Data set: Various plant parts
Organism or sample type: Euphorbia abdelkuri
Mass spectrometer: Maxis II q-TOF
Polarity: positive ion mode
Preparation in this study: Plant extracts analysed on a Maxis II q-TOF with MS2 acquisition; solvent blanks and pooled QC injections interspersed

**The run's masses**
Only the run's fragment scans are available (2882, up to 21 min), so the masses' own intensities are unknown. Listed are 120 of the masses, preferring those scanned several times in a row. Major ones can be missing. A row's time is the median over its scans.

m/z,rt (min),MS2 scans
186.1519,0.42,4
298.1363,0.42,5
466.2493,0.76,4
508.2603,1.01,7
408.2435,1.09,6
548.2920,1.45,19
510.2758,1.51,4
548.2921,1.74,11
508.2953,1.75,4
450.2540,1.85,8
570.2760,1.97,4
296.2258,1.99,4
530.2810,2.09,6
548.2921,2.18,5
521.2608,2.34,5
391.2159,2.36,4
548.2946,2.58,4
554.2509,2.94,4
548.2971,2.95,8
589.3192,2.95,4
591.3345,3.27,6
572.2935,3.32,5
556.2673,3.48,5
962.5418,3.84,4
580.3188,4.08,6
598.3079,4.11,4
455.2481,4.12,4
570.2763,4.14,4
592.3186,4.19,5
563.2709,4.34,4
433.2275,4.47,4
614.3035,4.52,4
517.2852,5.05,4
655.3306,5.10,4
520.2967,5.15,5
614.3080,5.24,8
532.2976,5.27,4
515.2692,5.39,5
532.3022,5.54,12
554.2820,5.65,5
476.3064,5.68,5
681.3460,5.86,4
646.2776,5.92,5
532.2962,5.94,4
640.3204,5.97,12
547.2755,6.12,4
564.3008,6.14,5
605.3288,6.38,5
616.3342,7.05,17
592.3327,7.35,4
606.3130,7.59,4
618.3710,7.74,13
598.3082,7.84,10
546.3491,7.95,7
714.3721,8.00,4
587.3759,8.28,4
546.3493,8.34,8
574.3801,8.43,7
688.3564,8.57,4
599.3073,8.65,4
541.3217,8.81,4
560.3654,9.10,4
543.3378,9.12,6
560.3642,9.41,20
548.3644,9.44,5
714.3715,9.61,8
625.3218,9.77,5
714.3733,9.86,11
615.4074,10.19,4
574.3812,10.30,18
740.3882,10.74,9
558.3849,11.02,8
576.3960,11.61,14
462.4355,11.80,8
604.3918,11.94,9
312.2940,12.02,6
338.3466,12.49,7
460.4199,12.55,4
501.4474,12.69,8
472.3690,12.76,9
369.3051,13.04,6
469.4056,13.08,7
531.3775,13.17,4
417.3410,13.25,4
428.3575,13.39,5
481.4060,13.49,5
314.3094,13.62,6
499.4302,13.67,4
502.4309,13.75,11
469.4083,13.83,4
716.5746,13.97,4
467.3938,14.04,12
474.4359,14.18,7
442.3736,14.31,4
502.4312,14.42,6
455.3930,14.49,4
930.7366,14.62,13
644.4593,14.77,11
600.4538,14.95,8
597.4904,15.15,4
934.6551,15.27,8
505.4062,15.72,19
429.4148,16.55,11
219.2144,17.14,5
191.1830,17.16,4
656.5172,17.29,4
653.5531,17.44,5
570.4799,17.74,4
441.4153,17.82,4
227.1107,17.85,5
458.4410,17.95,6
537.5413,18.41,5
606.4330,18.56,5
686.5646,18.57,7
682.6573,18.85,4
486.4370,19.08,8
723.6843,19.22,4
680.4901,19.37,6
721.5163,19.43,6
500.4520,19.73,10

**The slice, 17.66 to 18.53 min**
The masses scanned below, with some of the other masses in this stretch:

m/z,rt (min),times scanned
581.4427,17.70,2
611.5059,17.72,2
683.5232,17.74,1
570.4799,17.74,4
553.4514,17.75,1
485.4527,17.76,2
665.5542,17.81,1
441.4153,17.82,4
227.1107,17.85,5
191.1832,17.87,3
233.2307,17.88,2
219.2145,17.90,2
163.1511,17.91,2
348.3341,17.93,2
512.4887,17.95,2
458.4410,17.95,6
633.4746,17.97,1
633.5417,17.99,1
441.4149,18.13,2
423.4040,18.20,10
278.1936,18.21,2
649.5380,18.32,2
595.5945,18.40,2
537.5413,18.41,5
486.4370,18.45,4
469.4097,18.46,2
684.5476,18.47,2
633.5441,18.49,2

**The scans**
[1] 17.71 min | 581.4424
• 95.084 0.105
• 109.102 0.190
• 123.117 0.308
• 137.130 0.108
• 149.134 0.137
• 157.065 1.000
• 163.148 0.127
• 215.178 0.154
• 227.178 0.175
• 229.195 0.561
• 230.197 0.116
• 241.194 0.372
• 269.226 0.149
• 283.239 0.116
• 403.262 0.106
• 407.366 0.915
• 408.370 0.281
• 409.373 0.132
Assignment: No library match. No confident formula. Small ions: 149.134 C11H17+, 109.102 C8H13+.

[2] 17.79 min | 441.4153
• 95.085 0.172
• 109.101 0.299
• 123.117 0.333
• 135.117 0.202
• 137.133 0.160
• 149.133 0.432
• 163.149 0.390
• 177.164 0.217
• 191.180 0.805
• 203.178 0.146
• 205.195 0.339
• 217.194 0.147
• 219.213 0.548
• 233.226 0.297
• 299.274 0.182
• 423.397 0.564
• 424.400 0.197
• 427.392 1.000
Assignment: Likely formula C31H52O ([M+H]+, ion C31H53O+). Confidence 0.90. Likely class: Prenol lipids.
Peak assignments:
  95.085 C7H11+
  109.101 C8H13+
  123.117 C9H15+
  135.117 C10H15+
  137.133 C10H17+
  149.133 C11H17+
  163.149 C12H19+
  177.164 C13H21+
  191.180 C14H23+
  203.178 C15H23+
  205.195 C15H25+
  217.194 C16H25+
  219.213 C16H27+
  233.226 C17H29+
  299.274 C22H35+
  423.397 C31H51+ (H2O lost)
  427.392 C30H51O+ (CH2 lost)

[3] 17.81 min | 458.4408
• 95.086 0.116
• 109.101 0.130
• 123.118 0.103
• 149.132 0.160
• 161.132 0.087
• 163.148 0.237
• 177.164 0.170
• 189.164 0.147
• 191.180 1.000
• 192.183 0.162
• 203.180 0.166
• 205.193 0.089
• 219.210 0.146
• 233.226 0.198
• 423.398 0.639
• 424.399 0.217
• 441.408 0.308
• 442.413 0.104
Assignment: Composition C31H56NO+; not identified further. Confidence 0.98.
Peak assignments:
  95.086 C7H11+
  109.101 C8H13+
  123.118 C9H15+
  149.132 C11H17+
  161.132 C12H17+
  163.148 C12H19+
  177.164 C13H21+
  189.164 C14H21+
  191.180 C14H23+
  203.180 C15H23+
  205.193 C15H25+
  219.210 C16H27+
  233.226 C17H29+
  423.398 C31H51+ (H2O + NH3 lost)
  441.408 C31H53O+ (NH3 lost)

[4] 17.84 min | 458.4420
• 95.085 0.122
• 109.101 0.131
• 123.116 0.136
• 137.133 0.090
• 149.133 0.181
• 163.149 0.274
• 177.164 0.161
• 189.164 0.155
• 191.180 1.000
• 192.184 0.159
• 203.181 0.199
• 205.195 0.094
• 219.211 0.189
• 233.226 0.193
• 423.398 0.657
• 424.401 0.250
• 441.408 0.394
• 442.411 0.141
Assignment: Composition C31H56NO+; not identified further. Confidence 0.98.
Peak assignments:
  95.085 C7H11+
  109.101 C8H13+
  123.116 C9H15+
  137.133 C10H17+
  149.133 C11H17+
  163.149 C12H19+
  177.164 C13H21+
  189.164 C14H21+
  191.180 C14H23+
  203.181 C15H23+
  205.195 C15H25+
  219.211 C16H27+
  233.226 C17H29+
  423.398 C31H51+ (H2O + NH3 lost)
  441.408 C31H53O+ (NH3 lost)

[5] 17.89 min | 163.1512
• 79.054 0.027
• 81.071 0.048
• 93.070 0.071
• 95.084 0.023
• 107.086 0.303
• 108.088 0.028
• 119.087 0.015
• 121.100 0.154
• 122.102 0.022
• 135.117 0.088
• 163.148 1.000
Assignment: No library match. No confident formula.

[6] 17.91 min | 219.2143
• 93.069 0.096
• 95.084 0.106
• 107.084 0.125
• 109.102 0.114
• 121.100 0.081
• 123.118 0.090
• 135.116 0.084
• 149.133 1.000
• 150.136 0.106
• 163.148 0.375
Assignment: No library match. No confident formula. Small ions: 123.118 C9H15+.

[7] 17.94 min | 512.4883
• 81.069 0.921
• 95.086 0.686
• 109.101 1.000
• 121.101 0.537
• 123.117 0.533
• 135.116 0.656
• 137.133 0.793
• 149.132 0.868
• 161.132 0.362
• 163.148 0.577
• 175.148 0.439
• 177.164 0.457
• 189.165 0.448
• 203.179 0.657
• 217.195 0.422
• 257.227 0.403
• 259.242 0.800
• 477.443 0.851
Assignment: Likely formula C35H58O ([M+NH4]+, ion C35H62NO+). This scan alone may not settle the call. Confidence 0.73.
Peak assignments:
  81.069 C6H9+
  95.086 C7H11+
  109.101 C8H13+
  121.101 C9H13+
  123.117 C9H15+
  135.116 C10H15+
  137.133 C10H17+
  149.132 C11H17+
  161.132 C12H17+
  163.148 C12H19+
  175.148 C13H19+
  177.164 C13H21+
  189.165 C14H21+
  203.179 C15H23+
  217.195 C16H25+
  257.227 C19H29+
  259.242 C19H31+
  477.443 C35H57+ (H2O + NH3 lost)

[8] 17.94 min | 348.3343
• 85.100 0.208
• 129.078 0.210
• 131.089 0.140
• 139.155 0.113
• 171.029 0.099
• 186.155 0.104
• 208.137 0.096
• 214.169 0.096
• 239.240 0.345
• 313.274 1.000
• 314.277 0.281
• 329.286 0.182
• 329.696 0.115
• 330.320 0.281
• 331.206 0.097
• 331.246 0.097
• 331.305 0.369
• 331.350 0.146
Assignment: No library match. No confident formula. Mass differences fit NH3 to 331.305. Small ions: 85.100 C6H13+.

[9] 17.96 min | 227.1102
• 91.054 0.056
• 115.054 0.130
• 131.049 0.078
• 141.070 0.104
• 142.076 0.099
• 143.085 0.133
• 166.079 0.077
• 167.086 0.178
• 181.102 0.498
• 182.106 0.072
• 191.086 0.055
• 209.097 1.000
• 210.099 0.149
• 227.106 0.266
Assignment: Probably not a sample metabolite as such: calcium adduct ion, CaC14H19+. Confidence 0.55.

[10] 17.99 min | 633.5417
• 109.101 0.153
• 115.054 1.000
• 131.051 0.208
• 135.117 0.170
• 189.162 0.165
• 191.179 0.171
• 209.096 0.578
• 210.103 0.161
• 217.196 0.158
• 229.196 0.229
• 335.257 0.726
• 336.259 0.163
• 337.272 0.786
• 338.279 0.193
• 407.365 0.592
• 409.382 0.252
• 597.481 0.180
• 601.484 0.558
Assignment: Best ion formula, uncertain: C40H73O5+.
Peak assignments:
  109.101 C8H13+
  115.054 C9H7+
  135.117 C10H15+
  189.162 C14H21+
  191.179 C14H23+
  209.096 C15H13O+
  217.196 C16H25+
  229.196 C17H25+
  335.257 C21H35O3+
  337.272 C21H37O3+

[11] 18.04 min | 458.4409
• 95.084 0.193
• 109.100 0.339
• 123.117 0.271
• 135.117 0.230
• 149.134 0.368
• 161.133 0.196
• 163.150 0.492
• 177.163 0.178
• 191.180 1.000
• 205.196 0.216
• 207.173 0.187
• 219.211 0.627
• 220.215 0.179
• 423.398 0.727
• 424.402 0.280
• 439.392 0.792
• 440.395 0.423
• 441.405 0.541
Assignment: Composition C31H56NO+; not identified further. Confidence 0.98.
Peak assignments:
  95.084 C7H11+
  109.100 C8H13+
  123.117 C9H15+
  135.117 C10H15+
  161.133 C12H17+
  163.150 C12H19+
  177.163 C13H21+
  191.180 C14H23+
  205.196 C15H25+
  207.173 C14H23O+
  219.211 C16H27+
  423.398 C31H51+ (H2O + NH3 lost)
  441.405 C31H53O+ (NH3 lost)

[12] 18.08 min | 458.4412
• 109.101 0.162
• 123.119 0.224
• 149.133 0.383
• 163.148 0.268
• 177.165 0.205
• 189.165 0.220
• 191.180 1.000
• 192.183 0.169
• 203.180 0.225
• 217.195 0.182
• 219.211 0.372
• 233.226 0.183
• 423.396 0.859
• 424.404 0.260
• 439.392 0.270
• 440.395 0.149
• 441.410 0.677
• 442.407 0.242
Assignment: Composition C31H56NO+; not identified further. Confidence 0.98.
Peak assignments:
  109.101 C8H13+
  149.133 C11H17+
  163.148 C12H19+
  177.165 C13H21+
  189.165 C14H21+
  191.180 C14H23+
  203.180 C15H23+
  217.195 C16H25+
  219.211 C16H27+
  233.226 C17H29+
  423.396 C31H51+ (H2O + NH3 lost)
  441.410 C31H53O+ (NH3 lost)
  442.407 C30H52NO+ (CH4 lost)

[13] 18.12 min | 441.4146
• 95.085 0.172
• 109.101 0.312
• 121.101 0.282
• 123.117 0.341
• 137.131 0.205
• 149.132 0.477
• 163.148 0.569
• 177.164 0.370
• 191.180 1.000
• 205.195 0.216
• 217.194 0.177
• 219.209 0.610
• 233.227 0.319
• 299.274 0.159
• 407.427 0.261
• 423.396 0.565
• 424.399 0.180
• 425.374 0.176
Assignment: Likely formula C31H52O ([M+H]+, ion C31H53O+). Confidence 0.91. Likely class: Prenol lipids.
Peak assignments:
  95.085 C7H11+
  109.101 C8H13+
  121.101 C9H13+
  123.117 C9H15+
  137.131 C10H17+
  149.132 C11H17+
  163.148 C12H19+
  177.164 C13H21+
  191.180 C14H23+
  205.195 C15H25+
  217.194 C16H25+
  219.209 C16H27+
  233.227 C17H29+
  299.274 C22H35+
  423.396 C31H51+ (H2O lost)
  425.374 C30H49O+ (CH4 lost)

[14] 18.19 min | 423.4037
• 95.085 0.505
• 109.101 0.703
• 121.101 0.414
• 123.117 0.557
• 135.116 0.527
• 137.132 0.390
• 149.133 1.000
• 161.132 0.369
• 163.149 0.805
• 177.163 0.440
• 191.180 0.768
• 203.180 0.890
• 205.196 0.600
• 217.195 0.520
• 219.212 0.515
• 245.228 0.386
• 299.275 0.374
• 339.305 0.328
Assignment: Best ion formula, uncertain: C31H51+. Confidence 0.81.
Peak assignments:
  95.085 C7H11+
  109.101 C8H13+
  121.101 C9H13+
  123.117 C9H15+
  135.116 C10H15+
  137.132 C10H17+
  149.133 C11H17+
  161.132 C12H17+
  163.149 C12H19+
  177.163 C13H21+
  191.180 C14H23+
  203.180 C15H23+
  205.196 C15H25+
  217.195 C16H25+
  219.212 C16H27+
  245.228 C18H29+
  299.275 C22H35+
  339.305 C25H39+ (C6H12 lost)

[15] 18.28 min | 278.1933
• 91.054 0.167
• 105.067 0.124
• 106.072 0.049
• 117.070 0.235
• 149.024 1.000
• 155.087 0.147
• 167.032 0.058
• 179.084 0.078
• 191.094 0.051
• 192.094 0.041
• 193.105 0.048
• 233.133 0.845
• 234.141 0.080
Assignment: Composition C20H24N+; not identified further. Confidence 1.00. Likely class: Dibenzocycloheptenes.
Peak assignments:
  91.054 C7H7+
  117.070 C9H9+
  155.087 C12H11+
  179.084 C14H11+ (C6H13N lost)
  233.133 C18H17+ (C2H7N lost)

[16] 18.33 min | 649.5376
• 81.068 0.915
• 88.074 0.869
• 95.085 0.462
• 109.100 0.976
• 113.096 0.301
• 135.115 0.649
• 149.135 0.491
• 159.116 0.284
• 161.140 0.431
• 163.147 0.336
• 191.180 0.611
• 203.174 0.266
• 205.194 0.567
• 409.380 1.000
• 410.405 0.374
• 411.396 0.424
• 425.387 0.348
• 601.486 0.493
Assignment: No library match. No confident formula. Small ions: 161.140 C6H17N4O+, 88.074 C4H10NO+.

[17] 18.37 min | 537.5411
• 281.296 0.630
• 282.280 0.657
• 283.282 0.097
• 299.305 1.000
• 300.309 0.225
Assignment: [M+H]+ of C34H68N2O2; a weak lead is N-[2-(hexadecanoylamino)ethyl]hexadecanamide, CCCCCCCCCCCCCCCC(=O)NCCNC(=O)CCCCCCCCCCCCCCC or something close to it. Confidence 0.66. Likely class: Fatty Acyls.
Peak assignments:
  281.296 C18H37N2+
  282.280 C18H36NO+
  299.305 C18H39N2O+

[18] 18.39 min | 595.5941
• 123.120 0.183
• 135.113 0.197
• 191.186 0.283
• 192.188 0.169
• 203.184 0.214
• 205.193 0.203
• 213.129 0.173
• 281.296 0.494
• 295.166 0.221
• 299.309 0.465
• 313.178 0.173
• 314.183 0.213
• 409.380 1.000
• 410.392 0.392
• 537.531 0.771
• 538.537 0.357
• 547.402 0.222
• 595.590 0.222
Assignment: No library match. Tentative formulas, best first: C41H75N2+ 0.12.

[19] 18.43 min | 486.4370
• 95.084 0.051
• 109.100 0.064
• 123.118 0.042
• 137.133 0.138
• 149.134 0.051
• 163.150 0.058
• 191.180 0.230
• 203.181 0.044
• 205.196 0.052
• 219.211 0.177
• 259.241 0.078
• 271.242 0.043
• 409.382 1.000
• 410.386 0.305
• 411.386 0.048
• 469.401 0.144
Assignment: Likely formula C32H52O2 ([M+NH4]+, ion C32H56NO2+). Confidence 0.94. Likely class: Prenol lipids.
Candidates for C32H52O2 [M+NH4]+, with the chance of each:
  lupeol acetate, C=C(C)C1CCC2(C)CCC3(C)C(CCC4C5(C)CCC(OC(C)=O)C(C)(C)C5CCC43C)C12, p=19%
  taraxasterol acetate, C=C1CCC2(C)CCC3(C)C(CCC4C5(C)CCC(OC(C)=O)C(C)(C)C5CCC43C)C2C1C, p=12%
  Germanicol acetate, CC(=O)OC1CCC2(C)C(CCC3(C)C2CCC2C4=CC(C)(C)CCC4(C)CCC23C)C1(C)C, p=9%
  not listed, p=60%
Peak assignments:
  95.084 C7H11+
  109.100 C8H13+
  123.118 C9H15+
  137.133 C10H17+
  149.134 C11H17+
  163.150 C12H19+
  191.180 C14H23+
  203.181 C15H23+
  205.196 C15H25+
  219.211 C16H27+
  259.241 C19H31+
  271.242 C20H31+
  409.382 C30H49+ (C2H7NO2 lost)
  469.401 C32H53O2+ (NH3 lost)

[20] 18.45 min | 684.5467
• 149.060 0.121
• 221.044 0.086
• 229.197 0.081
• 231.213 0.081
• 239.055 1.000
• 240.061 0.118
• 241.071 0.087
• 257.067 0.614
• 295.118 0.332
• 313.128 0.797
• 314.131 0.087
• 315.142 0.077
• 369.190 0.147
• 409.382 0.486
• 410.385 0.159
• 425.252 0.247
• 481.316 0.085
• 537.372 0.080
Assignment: Best ion formula, uncertain: C39H74NO8+. Confidence 0.65.
Peak assignments:
  149.060 C9H9O2+
  221.044 C11H9O5+
  229.197 C17H25+
  231.213 C17H27+
  239.055 C11H11O6+
  241.071 C11H13O6+
  257.067 C11H13O7+
  295.118 C15H19O6+
  313.128 C15H21O7+
  315.142 C15H23O7+
  369.190 C19H29O7+

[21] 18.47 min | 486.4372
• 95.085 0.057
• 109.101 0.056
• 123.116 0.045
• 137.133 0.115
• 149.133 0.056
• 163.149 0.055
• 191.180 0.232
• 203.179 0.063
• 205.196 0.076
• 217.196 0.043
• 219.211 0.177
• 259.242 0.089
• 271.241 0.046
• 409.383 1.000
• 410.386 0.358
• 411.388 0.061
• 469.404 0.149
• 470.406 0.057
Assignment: Likely formula C32H52O2 ([M+NH4]+, ion C32H56NO2+). Confidence 0.94. Likely class: Prenol lipids.
Candidates for C32H52O2 [M+NH4]+, with the chance of each:
  lupeol acetate, C=C(C)C1CCC2(C)CCC3(C)C(CCC4C5(C)CCC(OC(C)=O)C(C)(C)C5CCC43C)C12, p=19%
  taraxasterol acetate, C=C1CCC2(C)CCC3(C)C(CCC4C5(C)CCC(OC(C)=O)C(C)(C)C5CCC43C)C2C1C, p=12%
  Germanicol acetate, CC(=O)OC1CCC2(C)C(CCC3(C)C2CCC2C4=CC(C)(C)CCC4(C)CCC23C)C1(C)C, p=9%
  not listed, p=60%
Peak assignments:
  95.085 C7H11+
  109.101 C8H13+
  123.116 C9H15+
  137.133 C10H17+
  149.133 C11H17+
  163.149 C12H19+
  191.180 C14H23+
  203.179 C15H23+
  205.196 C15H25+
  217.196 C16H25+
  219.211 C16H27+
  259.242 C19H31+
  271.241 C20H31+
  409.383 C30H49+ (C2H7NO2 lost)
  469.404 C32H53O2+ (NH3 lost)

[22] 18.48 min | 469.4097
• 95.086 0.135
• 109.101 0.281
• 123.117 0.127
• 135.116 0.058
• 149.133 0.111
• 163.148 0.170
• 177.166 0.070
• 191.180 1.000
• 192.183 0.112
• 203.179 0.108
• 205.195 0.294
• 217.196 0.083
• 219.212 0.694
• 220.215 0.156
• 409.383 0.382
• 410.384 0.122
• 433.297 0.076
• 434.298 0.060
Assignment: Comes out with scan 19, and together they fit one molecule, C32H52O2, as [M+NH4]+ there and [M+H]+ here. So this ion is probably C32H53O2+.
Candidates for C32H52O2 [M+H]+, with the chance of each:
  beta-amyrin acetate, CC(=O)OC1CCC2(C)C(CCC3(C)C2CC=C2C4CC(C)(C)CCC4(C)CCC23C)C1(C)C, p=6%
  CC(=O)OC1CCC2(C)C(CCC3(C)C2CC=C2C4C(C)C(C)CCC4(C)CCC23C)C1(C)C, p=5%
  not listed, p=89%
Peak assignments:
  95.086 C7H11+
  109.101 C8H13+
  123.117 C9H15+
  135.116 C10H15+
  149.133 C11H17+
  163.148 C12H19+
  191.180 C14H23+
  203.179 C15H23+
  205.195 C15H25+
  217.196 C16H25+
  219.212 C16H27+
  409.383 C30H49+ (C2H4O2 lost)

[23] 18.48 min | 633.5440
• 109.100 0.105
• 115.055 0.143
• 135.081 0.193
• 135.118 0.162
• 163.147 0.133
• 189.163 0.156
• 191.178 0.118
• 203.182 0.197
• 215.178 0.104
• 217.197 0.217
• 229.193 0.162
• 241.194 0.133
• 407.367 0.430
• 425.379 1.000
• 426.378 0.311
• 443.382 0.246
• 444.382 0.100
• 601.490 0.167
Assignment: Best ion formula, uncertain: C40H73O5+. Some main peaks are unassigned, so the spectrum may be mixed.

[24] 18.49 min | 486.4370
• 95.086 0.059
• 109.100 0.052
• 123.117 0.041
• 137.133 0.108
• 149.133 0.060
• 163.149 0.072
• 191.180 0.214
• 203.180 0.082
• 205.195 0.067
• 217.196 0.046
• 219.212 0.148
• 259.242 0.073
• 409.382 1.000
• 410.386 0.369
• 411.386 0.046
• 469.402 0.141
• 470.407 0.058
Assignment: Likely formula C32H52O2 ([M+NH4]+, ion C32H56NO2+). Confidence 0.94. Likely class: Prenol lipids.
Candidates for C32H52O2 [M+NH4]+, with the chance of each:
  lupeol acetate, C=C(C)C1CCC2(C)CCC3(C)C(CCC4C5(C)CCC(OC(C)=O)C(C)(C)C5CCC43C)C12, p=19%
  taraxasterol acetate, C=C1CCC2(C)CCC3(C)C(CCC4C5(C)CCC(OC(C)=O)C(C)(C)C5CCC43C)C2C1C, p=12%
  Germanicol acetate, CC(=O)OC1CCC2(C)C(CCC3(C)C2CCC2C4=CC(C)(C)CCC4(C)CCC23C)C1(C)C, p=9%
  not listed, p=60%
Peak assignments:
  95.086 C7H11+
  109.100 C8H13+
  123.117 C9H15+
  137.133 C10H17+
  149.133 C11H17+
  163.149 C12H19+
  191.180 C14H23+
  203.180 C15H23+
  205.195 C15H25+
  217.196 C16H25+
  219.212 C16H27+
  259.242 C19H31+
  409.382 C30H49+ (C2H7NO2 lost)
  469.402 C32H53O2+ (NH3 lost)

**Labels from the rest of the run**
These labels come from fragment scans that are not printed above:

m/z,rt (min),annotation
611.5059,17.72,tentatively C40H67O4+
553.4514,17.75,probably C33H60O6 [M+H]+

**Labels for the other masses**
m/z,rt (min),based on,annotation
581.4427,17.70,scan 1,unassigned
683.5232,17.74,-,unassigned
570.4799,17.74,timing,probably [M+NH4]+ of the molecule that gives 553.4514 (C33H60O6)
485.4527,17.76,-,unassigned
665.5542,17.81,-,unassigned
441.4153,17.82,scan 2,probably C31H52O [M+H]+
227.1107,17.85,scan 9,probably a calcium adduct ion
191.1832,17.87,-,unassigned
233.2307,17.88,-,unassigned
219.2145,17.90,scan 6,unassigned
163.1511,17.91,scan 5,unassigned
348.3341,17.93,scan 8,unassigned
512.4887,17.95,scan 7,probably C35H58O [M+NH4]+
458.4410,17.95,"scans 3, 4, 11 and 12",C31H56NO+
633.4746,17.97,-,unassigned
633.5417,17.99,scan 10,tentatively C40H73O5+
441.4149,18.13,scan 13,probably C31H52O [M+H]+
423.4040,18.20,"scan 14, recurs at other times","tentatively C31H51+ (perhaps background, or a peak's tail)"
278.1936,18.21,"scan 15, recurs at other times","C20H24N+ (perhaps background, or a peak's tail)"
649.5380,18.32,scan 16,unassigned
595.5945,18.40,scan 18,unassigned
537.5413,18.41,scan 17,"tentatively N-[2-(hexadecanoylamino)ethyl]hexadecanamide or an isomer, C34H68N2O2 [M+H]+, usually a lab contaminant"
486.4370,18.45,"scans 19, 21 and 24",probably C32H52O2 [M+NH4]+
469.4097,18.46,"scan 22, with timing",probably [M+H]+ of the molecule that gives 486.4370 (C32H52O2)
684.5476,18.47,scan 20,tentatively C39H74NO8+
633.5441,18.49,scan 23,tentatively C40H73O5+ (the spectrum may be mixed)

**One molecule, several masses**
- At 17.75 min, 2 masses probably come from one molecule, C33H60O6: 553.4514 [M+H]+ and 570.4799 [M+NH4]+.
- At 18.45 min, 2 masses probably come from one molecule, C32H52O2: 486.4370 [M+NH4]+ and 469.4097 [M+H]+.